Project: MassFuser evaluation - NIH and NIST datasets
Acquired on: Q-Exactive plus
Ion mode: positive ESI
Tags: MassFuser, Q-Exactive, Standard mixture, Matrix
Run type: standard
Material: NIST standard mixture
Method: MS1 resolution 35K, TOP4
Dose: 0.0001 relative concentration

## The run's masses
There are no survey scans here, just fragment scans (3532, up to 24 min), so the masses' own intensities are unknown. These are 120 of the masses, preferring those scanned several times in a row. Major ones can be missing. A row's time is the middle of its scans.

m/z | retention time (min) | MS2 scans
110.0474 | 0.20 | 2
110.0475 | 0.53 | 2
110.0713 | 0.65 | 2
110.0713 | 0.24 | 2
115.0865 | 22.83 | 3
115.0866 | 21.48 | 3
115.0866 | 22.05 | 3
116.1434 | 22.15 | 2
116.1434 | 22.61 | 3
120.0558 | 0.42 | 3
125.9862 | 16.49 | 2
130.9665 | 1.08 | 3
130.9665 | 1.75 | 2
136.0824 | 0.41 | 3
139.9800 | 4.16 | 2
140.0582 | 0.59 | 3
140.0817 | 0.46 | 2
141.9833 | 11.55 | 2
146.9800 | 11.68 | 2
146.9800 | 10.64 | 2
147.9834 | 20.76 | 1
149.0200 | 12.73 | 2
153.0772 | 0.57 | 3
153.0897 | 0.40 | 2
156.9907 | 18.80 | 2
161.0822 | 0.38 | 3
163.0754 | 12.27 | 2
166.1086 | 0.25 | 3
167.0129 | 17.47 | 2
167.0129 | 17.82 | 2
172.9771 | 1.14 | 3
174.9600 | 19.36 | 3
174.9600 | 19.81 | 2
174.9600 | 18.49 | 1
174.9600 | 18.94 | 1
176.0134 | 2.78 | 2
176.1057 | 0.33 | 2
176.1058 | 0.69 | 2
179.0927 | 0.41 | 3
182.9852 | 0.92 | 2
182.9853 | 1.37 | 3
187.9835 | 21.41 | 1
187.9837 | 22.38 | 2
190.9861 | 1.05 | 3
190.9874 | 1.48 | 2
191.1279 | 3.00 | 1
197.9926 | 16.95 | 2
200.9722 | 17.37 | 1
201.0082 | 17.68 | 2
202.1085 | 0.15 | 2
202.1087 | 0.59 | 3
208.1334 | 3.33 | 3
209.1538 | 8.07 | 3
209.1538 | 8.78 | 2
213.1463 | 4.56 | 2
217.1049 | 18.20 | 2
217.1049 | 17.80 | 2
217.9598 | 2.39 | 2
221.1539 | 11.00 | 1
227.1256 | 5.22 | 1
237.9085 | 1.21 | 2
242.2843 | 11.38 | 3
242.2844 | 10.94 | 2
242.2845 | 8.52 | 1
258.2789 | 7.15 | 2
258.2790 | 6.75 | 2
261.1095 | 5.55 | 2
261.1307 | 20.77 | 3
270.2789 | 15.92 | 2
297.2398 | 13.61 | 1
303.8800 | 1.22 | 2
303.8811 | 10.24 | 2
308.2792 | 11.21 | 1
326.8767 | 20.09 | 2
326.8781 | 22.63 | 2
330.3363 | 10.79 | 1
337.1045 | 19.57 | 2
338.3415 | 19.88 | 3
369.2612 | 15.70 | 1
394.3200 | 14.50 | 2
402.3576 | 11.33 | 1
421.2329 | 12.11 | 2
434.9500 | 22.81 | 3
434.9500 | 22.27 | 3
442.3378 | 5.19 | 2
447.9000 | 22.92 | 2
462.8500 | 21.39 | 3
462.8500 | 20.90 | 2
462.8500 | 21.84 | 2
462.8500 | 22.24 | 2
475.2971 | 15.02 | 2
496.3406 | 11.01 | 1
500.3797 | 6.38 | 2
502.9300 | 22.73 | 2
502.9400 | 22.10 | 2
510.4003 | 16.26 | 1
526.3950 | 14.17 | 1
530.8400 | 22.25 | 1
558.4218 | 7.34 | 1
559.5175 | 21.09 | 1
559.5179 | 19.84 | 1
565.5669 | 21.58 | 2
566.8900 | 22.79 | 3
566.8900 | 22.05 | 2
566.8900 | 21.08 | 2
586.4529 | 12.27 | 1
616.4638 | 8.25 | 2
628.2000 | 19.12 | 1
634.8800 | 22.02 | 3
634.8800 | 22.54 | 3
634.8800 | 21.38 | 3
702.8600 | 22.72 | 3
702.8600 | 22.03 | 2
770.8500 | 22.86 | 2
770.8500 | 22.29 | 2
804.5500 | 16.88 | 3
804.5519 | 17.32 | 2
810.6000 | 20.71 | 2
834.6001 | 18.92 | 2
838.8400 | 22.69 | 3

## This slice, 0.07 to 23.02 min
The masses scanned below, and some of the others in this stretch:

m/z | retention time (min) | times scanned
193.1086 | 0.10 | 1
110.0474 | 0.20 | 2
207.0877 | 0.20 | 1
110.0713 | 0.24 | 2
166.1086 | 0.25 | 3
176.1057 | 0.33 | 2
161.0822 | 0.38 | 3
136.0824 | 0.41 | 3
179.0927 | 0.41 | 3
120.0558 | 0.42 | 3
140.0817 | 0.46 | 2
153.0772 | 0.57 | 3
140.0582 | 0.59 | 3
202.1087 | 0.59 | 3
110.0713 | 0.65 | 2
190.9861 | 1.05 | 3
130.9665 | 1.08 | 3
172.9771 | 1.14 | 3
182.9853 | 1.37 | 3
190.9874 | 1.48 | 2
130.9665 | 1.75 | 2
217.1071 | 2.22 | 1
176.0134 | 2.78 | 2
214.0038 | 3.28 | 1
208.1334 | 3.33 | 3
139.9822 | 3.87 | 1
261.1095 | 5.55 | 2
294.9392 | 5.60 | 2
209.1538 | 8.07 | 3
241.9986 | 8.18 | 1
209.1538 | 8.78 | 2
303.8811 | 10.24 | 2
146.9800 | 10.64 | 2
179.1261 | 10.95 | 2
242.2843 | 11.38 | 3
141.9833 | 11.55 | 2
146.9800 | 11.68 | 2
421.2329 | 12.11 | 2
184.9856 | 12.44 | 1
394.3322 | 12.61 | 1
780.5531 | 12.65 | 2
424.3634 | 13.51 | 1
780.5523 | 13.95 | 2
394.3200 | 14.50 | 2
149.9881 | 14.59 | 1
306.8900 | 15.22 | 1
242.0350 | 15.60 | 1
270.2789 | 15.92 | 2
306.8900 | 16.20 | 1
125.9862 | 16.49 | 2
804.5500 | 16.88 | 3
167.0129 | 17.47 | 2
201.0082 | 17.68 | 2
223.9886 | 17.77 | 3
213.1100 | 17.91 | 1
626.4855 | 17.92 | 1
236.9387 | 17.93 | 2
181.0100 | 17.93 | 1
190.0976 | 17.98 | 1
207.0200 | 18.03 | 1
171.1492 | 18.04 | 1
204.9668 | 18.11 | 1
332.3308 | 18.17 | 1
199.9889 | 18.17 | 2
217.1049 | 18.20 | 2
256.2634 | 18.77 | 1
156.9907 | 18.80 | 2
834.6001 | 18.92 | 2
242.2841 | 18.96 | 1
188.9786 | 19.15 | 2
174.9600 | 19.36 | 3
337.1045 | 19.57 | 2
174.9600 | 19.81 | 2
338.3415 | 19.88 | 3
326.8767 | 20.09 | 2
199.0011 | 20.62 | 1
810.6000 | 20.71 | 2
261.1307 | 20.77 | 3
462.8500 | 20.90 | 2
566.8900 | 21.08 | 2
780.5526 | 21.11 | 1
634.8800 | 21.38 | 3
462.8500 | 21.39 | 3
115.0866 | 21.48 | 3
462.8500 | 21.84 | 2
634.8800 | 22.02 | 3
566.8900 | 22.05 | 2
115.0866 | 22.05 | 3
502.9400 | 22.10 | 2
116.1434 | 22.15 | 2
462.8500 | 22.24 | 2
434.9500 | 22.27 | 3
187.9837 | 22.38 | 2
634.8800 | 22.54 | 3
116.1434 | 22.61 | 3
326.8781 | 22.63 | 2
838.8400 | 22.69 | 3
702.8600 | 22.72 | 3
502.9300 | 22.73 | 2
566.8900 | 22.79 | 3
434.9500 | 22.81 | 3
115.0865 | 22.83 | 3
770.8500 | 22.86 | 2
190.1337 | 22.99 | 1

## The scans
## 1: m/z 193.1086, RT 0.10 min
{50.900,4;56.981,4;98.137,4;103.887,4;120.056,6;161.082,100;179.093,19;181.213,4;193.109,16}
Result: C9H13N4O+; most likely C9H12N4O as [M+H]+. No structure assigned.
Peak formulas, by exact mass: m/z 120.056 C6H6N3+ | m/z 161.082 C8H9N4+ | m/z 179.093 C8H11N4O+ | m/z 193.109 C9H13N4O+ precursor

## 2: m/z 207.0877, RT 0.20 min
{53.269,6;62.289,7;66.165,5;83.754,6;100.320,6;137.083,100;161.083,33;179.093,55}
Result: The ion is C9H11N4O2+.
Peak formulas, by exact mass: m/z 137.083 C6H9N4+ | m/z 161.083 C8H9N4+ | m/z 179.093 C8H11N4O+

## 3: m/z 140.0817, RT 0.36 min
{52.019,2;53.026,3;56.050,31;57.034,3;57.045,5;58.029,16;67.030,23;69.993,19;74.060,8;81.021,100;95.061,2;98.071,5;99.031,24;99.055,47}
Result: The ion is C6H10N3O+.
Peak formulas, by exact mass: m/z 56.050 C3H6N+ | m/z 57.045 C2H5N2+ | m/z 58.029 C2H4NO+ | m/z 67.030 C3H3N2+ | m/z 74.060 C3H8NO+ | m/z 98.071 C4H8N3+ | m/z 99.055 C4H7N2O+

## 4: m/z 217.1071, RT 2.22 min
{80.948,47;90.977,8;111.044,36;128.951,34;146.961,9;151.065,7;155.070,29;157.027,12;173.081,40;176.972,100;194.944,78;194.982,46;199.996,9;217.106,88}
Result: Tentative composition C10H17O5+. This scan alone may not settle the call. Some main peaks are unassigned, so the spectrum may be mixed.

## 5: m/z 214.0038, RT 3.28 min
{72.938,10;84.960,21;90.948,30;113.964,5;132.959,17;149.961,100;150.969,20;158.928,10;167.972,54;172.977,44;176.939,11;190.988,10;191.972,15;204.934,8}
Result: Reads as inorganic or metal-containing ion.

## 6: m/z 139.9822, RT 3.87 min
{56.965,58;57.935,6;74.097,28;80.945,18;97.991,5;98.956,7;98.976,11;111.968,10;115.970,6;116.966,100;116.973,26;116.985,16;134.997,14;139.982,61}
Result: Reads as inorganic or metal-containing ion.

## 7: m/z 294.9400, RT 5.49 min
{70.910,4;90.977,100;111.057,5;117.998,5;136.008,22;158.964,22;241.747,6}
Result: Reads as salt cluster ion.

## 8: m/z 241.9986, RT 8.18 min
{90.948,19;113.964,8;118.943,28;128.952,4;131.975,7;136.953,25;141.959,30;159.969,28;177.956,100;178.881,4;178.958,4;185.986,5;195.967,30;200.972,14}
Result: Reads as inorganic or metal-containing ion.

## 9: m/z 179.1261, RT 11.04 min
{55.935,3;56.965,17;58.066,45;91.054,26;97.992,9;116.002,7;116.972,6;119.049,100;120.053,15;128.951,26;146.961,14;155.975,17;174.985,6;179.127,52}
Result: [M]+ of C11H16NO, probably trimethyl(phenacyl)azanium, C[N+](C)(C)CC(=O)c1ccccc1. What was isolated is the M+1 isotope of that ion.

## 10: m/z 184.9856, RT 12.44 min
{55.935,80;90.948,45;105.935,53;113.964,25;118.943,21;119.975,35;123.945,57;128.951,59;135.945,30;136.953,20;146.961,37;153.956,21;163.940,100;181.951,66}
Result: Reads as inorganic or metal-containing ion.

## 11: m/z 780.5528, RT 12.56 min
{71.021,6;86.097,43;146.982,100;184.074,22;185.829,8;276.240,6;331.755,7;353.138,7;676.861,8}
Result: C42H80NNaO8P+; most likely C42H80NO8P as [M+Na]+. No structure assigned. Class: Glycerophospholipids.
Peak formulas, by exact mass: m/z 86.097 C5H12N+ | m/z 146.982 C2H5NaO4P+

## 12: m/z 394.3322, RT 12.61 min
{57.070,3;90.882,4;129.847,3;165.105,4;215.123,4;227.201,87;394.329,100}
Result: Tentative composition C24H44NO3+.
Peak formulas, by exact mass: m/z 227.201 C14H27O2+ | m/z 394.329 C24H44NO3+ precursor
Possible structures for C24H40O3 [M+NH4]+ (probability): 2-(4-tert-butylphenoxy)ethyl dodecanoate, CCCCCCCCCCCC(=O)OCCOc1ccc(C(C)(C)C)cc1, p=17% | none of these, p=83%

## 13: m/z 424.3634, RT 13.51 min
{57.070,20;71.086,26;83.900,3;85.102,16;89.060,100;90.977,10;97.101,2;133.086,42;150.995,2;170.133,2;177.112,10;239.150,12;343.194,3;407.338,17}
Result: Tentatively Laureth-5, CCCCCCCCCCCCOCCOCCOCCOCCOCCO or a related isomer (C22H46O6, [M+NH4]+). Class: Organooxygen compounds.
Peak formulas, by exact mass: m/z 57.070 C4H9+ | m/z 71.086 C5H11+ | m/z 85.102 C6H13+ | m/z 239.150 C10H23O6+ | m/z 407.338 C22H47O6+

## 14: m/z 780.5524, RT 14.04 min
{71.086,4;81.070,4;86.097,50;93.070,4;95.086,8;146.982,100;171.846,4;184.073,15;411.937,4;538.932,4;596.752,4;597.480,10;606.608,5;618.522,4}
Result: Tentative composition C42H80NNaO8P+. Class: Glycerophospholipids.
Peak formulas, by exact mass: m/z 71.086 C5H11+ | m/z 81.070 C6H9+ | m/z 86.097 C5H12N+ | m/z 95.086 C7H11+ | m/z 146.982 C2H5NaO4P+

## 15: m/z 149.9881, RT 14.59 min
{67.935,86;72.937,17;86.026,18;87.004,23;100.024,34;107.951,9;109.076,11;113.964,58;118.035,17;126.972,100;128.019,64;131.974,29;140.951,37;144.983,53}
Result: Reads as inorganic or metal-containing ion.

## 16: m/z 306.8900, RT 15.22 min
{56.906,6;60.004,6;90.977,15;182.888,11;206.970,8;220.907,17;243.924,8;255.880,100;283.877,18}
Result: Reads as inorganic or metal-containing ion.

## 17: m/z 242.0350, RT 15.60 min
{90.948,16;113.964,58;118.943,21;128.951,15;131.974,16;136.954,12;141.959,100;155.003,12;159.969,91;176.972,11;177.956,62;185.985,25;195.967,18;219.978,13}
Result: Reads as inorganic or metal-containing ion.

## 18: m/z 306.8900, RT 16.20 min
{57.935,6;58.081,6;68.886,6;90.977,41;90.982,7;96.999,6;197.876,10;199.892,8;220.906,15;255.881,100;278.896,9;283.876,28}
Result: Reads as inorganic or metal-containing ion.

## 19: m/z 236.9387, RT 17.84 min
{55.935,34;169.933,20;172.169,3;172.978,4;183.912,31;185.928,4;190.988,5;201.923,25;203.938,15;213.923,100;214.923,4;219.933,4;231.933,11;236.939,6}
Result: Reads as inorganic or metal-containing ion.

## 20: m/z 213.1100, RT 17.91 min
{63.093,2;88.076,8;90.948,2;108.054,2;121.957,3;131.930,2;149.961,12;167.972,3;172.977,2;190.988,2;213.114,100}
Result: Reads as inorganic or metal-containing ion.

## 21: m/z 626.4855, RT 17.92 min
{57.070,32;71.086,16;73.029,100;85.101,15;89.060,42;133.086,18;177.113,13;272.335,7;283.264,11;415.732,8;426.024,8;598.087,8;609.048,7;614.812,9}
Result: Tentative composition C32H68NO10+.
Peak formulas, by exact mass: m/z 57.070 C4H9+ | m/z 71.086 C5H11+ | m/z 73.029 C3H5O2+ | m/z 85.101 C6H13+ | m/z 89.060 C4H9O2+ | m/z 133.086 C6H13O3+ | m/z 177.113 C8H17O4+ | m/z 283.264 C18H35O2+
Possible structures for C32H64O10 [M+NH4]+ (probability): CCCCCCCCCCCCCCCC(=O)OCCOCCOCCOCCOCCOCCOCCOCCO, p=8% | CCCCCCCCCCCCCOCCOCCOCCOCCOCCOCCOCCOCCC(=O)OCC, p=5% | none of these, p=87%

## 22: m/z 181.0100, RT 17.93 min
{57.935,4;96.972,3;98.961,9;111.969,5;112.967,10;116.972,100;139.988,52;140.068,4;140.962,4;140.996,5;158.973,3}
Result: Reads as inorganic or metal-containing ion.

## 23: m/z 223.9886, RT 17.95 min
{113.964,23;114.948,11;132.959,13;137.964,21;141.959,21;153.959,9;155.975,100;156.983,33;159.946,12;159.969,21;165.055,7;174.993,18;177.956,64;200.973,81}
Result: Reads as inorganic or metal-containing ion.

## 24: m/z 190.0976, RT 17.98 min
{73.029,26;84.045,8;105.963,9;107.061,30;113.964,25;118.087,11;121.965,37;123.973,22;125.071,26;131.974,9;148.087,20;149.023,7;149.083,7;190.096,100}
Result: C10H12N3O+; most likely C10H11N3O as [M+H]+. No structure assigned.

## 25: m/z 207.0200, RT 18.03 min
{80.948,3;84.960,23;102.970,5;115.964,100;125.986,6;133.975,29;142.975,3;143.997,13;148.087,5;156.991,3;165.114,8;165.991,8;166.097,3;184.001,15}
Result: Reads as inorganic or metal-containing ion.

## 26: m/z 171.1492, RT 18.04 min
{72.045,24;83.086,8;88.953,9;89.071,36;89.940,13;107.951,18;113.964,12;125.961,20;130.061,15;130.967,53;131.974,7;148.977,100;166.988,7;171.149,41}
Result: Tentative composition C9H19N2O+. Some main peaks are unassigned, so the spectrum may be mixed.

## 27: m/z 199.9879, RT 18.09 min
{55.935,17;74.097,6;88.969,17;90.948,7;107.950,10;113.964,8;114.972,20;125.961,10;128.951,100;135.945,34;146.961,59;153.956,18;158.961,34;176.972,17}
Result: Reads as inorganic or metal-containing ion.

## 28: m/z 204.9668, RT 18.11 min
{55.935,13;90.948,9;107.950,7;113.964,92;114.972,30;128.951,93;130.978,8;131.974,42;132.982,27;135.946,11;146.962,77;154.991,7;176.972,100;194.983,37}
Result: Reads as inorganic or metal-containing ion.

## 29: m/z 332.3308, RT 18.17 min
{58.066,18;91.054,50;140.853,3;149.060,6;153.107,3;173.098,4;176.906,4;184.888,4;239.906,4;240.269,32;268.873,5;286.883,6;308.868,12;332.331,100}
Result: [M]+ of C23H42N: Benzyl-dimethyl-tetradecylammonium, CCCCCCCCCCCCCC[N+](C)(C)Cc1ccccc1, or an isomer much like it. Class: Benzene and substituted derivatives. This scan alone may not settle the call.
Peak formulas, by exact mass: m/z 58.066 C3H8N+ | m/z 91.054 C7H7+ | m/z 240.269 C16H34N+ | m/z 332.331 C23H42N+ precursor

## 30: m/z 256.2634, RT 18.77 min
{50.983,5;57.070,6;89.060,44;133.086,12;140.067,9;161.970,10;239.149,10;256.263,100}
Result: No annotation.

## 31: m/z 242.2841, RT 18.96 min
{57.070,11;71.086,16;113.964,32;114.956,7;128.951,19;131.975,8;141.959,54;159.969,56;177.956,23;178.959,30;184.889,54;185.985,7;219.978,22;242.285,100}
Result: The ion is C16H36N+. Some main peaks are unassigned, so the spectrum may be mixed.

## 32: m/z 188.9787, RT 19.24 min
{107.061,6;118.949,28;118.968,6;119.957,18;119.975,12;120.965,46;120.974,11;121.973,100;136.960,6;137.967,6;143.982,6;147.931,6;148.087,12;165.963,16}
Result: Reads as inorganic or metal-containing ion.

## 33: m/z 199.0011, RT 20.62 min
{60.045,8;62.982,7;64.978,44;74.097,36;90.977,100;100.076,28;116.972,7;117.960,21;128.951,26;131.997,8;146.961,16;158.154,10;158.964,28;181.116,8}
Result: No confident match or formula.

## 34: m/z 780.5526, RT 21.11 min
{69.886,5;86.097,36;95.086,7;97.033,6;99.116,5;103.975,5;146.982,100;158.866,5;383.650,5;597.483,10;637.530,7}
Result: C42H80NNaO8P+; most likely C42H80NO8P as [M+Na]+. No structure assigned.
Peak formulas, by exact mass: m/z 86.097 C5H12N+ | m/z 95.086 C7H11+ | m/z 99.116 C7H15+ | m/z 146.982 C2H5NaO4P+

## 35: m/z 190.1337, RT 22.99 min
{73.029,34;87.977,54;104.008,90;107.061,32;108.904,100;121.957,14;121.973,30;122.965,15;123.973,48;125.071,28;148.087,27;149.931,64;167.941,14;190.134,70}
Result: Mass differences fit C3H6 to 148.087.

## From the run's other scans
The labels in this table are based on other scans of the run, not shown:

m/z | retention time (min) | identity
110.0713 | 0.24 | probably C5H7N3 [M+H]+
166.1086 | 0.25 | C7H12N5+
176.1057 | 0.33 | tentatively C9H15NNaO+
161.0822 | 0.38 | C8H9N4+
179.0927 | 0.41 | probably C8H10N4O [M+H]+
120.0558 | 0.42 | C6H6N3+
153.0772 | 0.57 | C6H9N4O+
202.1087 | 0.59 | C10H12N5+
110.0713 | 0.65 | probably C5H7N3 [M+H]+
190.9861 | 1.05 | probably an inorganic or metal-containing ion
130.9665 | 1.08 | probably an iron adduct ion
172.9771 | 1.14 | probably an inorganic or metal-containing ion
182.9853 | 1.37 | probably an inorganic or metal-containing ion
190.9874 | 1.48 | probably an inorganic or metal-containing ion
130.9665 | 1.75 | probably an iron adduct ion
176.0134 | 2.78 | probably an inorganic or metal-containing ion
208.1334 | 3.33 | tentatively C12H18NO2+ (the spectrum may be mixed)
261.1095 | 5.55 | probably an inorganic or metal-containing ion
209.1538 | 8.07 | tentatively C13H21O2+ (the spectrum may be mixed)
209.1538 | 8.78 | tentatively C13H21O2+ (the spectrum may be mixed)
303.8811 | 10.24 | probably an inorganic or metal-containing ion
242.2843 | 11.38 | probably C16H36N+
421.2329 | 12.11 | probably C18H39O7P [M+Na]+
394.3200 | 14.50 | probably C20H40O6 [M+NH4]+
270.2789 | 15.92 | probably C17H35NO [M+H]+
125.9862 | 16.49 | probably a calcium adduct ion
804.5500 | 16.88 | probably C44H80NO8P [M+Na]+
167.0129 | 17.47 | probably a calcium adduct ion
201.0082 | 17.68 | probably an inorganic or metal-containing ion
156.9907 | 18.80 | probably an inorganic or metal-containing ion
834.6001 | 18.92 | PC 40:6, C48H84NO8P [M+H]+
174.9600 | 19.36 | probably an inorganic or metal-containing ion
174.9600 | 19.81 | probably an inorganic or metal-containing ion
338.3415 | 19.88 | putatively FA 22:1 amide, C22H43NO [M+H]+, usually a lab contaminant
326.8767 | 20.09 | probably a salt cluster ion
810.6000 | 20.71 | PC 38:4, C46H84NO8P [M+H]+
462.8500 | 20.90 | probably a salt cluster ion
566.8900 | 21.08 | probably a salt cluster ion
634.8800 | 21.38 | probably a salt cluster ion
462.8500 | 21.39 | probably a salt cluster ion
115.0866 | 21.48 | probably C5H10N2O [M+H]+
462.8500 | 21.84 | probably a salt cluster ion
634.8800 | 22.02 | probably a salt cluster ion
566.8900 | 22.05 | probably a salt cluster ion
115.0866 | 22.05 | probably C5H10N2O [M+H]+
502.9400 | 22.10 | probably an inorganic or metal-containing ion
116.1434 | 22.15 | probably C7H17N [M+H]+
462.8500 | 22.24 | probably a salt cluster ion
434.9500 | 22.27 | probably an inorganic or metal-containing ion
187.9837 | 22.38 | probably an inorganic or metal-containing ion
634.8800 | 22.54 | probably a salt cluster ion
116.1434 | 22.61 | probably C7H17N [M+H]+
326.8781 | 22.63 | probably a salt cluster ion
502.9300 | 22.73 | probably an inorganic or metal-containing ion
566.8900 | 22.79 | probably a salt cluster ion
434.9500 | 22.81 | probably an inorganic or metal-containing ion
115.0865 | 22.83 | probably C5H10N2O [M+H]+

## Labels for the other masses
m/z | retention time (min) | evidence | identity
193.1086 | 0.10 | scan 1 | probably C9H12N4O [M+H]+
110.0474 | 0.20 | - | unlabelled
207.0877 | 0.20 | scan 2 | C9H11N4O2+
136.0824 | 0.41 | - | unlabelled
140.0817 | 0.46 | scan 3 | C6H10N3O+
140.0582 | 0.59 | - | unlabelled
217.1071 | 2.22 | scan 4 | tentatively C10H17O5+ (the spectrum may be mixed)
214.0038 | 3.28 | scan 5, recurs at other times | probably an inorganic or metal-containing ion (perhaps background, or a peak's tail)
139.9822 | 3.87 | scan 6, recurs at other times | probably an inorganic or metal-containing ion (perhaps background, or a peak's tail)
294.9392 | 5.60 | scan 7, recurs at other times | probably a salt cluster ion (perhaps background, or a peak's tail)
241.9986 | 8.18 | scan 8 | probably an inorganic or metal-containing ion
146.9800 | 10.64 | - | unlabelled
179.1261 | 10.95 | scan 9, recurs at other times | perhaps an isotope peak of C11H16NO+ (perhaps background, or a peak's tail)
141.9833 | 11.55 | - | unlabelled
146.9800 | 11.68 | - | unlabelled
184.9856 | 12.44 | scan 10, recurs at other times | probably an inorganic or metal-containing ion (perhaps background, or a peak's tail)
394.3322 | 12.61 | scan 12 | tentatively C24H44NO3+
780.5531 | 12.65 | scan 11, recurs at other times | probably C42H80NO8P [M+Na]+ (perhaps background, or a peak's tail)
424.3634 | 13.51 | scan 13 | tentatively Laureth-5 or an isomer, C22H46O6 [M+NH4]+, usually a lab contaminant
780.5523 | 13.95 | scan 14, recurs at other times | tentatively C42H80NNaO8P+ (perhaps background, or a peak's tail)
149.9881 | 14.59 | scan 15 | probably an inorganic or metal-containing ion
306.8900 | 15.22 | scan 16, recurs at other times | probably an inorganic or metal-containing ion (perhaps background, or a peak's tail)
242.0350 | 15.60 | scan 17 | probably an inorganic or metal-containing ion
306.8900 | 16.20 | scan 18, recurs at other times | probably an inorganic or metal-containing ion (perhaps background, or a peak's tail)
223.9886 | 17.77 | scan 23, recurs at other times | probably an inorganic or metal-containing ion (perhaps background, or a peak's tail)
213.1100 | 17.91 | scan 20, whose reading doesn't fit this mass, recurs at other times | unlabelled (perhaps background, or a peak's tail)
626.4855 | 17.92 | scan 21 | tentatively C32H68NO10+
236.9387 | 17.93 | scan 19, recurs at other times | probably an inorganic or metal-containing ion (perhaps background, or a peak's tail)
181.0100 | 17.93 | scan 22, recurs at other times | probably an inorganic or metal-containing ion (perhaps background, or a peak's tail)
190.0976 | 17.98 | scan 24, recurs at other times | probably C10H11N3O [M+H]+ (perhaps background, or a peak's tail)
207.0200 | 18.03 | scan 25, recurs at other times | probably an inorganic or metal-containing ion (perhaps background, or a peak's tail)
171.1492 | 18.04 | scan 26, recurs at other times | tentatively C9H19N2O+ (the spectrum may be mixed) (perhaps background, or a peak's tail)
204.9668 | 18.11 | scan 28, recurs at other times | probably an inorganic or metal-containing ion (perhaps background, or a peak's tail)
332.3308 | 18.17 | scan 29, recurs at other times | likely Benzyl-dimethyl-tetradecylammonium or an isomer, C23H42N [M]+, usually a lab contaminant (perhaps background, or a peak's tail)
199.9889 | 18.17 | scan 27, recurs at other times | probably an inorganic or metal-containing ion (perhaps background, or a peak's tail)
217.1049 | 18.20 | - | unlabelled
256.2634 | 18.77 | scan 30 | unlabelled
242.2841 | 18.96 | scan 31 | probably C16H36N+ (the spectrum may be mixed)
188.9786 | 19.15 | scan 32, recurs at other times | probably an inorganic or metal-containing ion (perhaps background, or a peak's tail)
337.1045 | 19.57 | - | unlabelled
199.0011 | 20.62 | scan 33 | unlabelled
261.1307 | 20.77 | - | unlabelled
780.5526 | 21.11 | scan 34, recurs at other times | probably C42H80NO8P [M+Na]+ (perhaps background, or a peak's tail)
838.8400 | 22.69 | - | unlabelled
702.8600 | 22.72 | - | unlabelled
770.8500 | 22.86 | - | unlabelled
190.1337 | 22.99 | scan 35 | unlabelled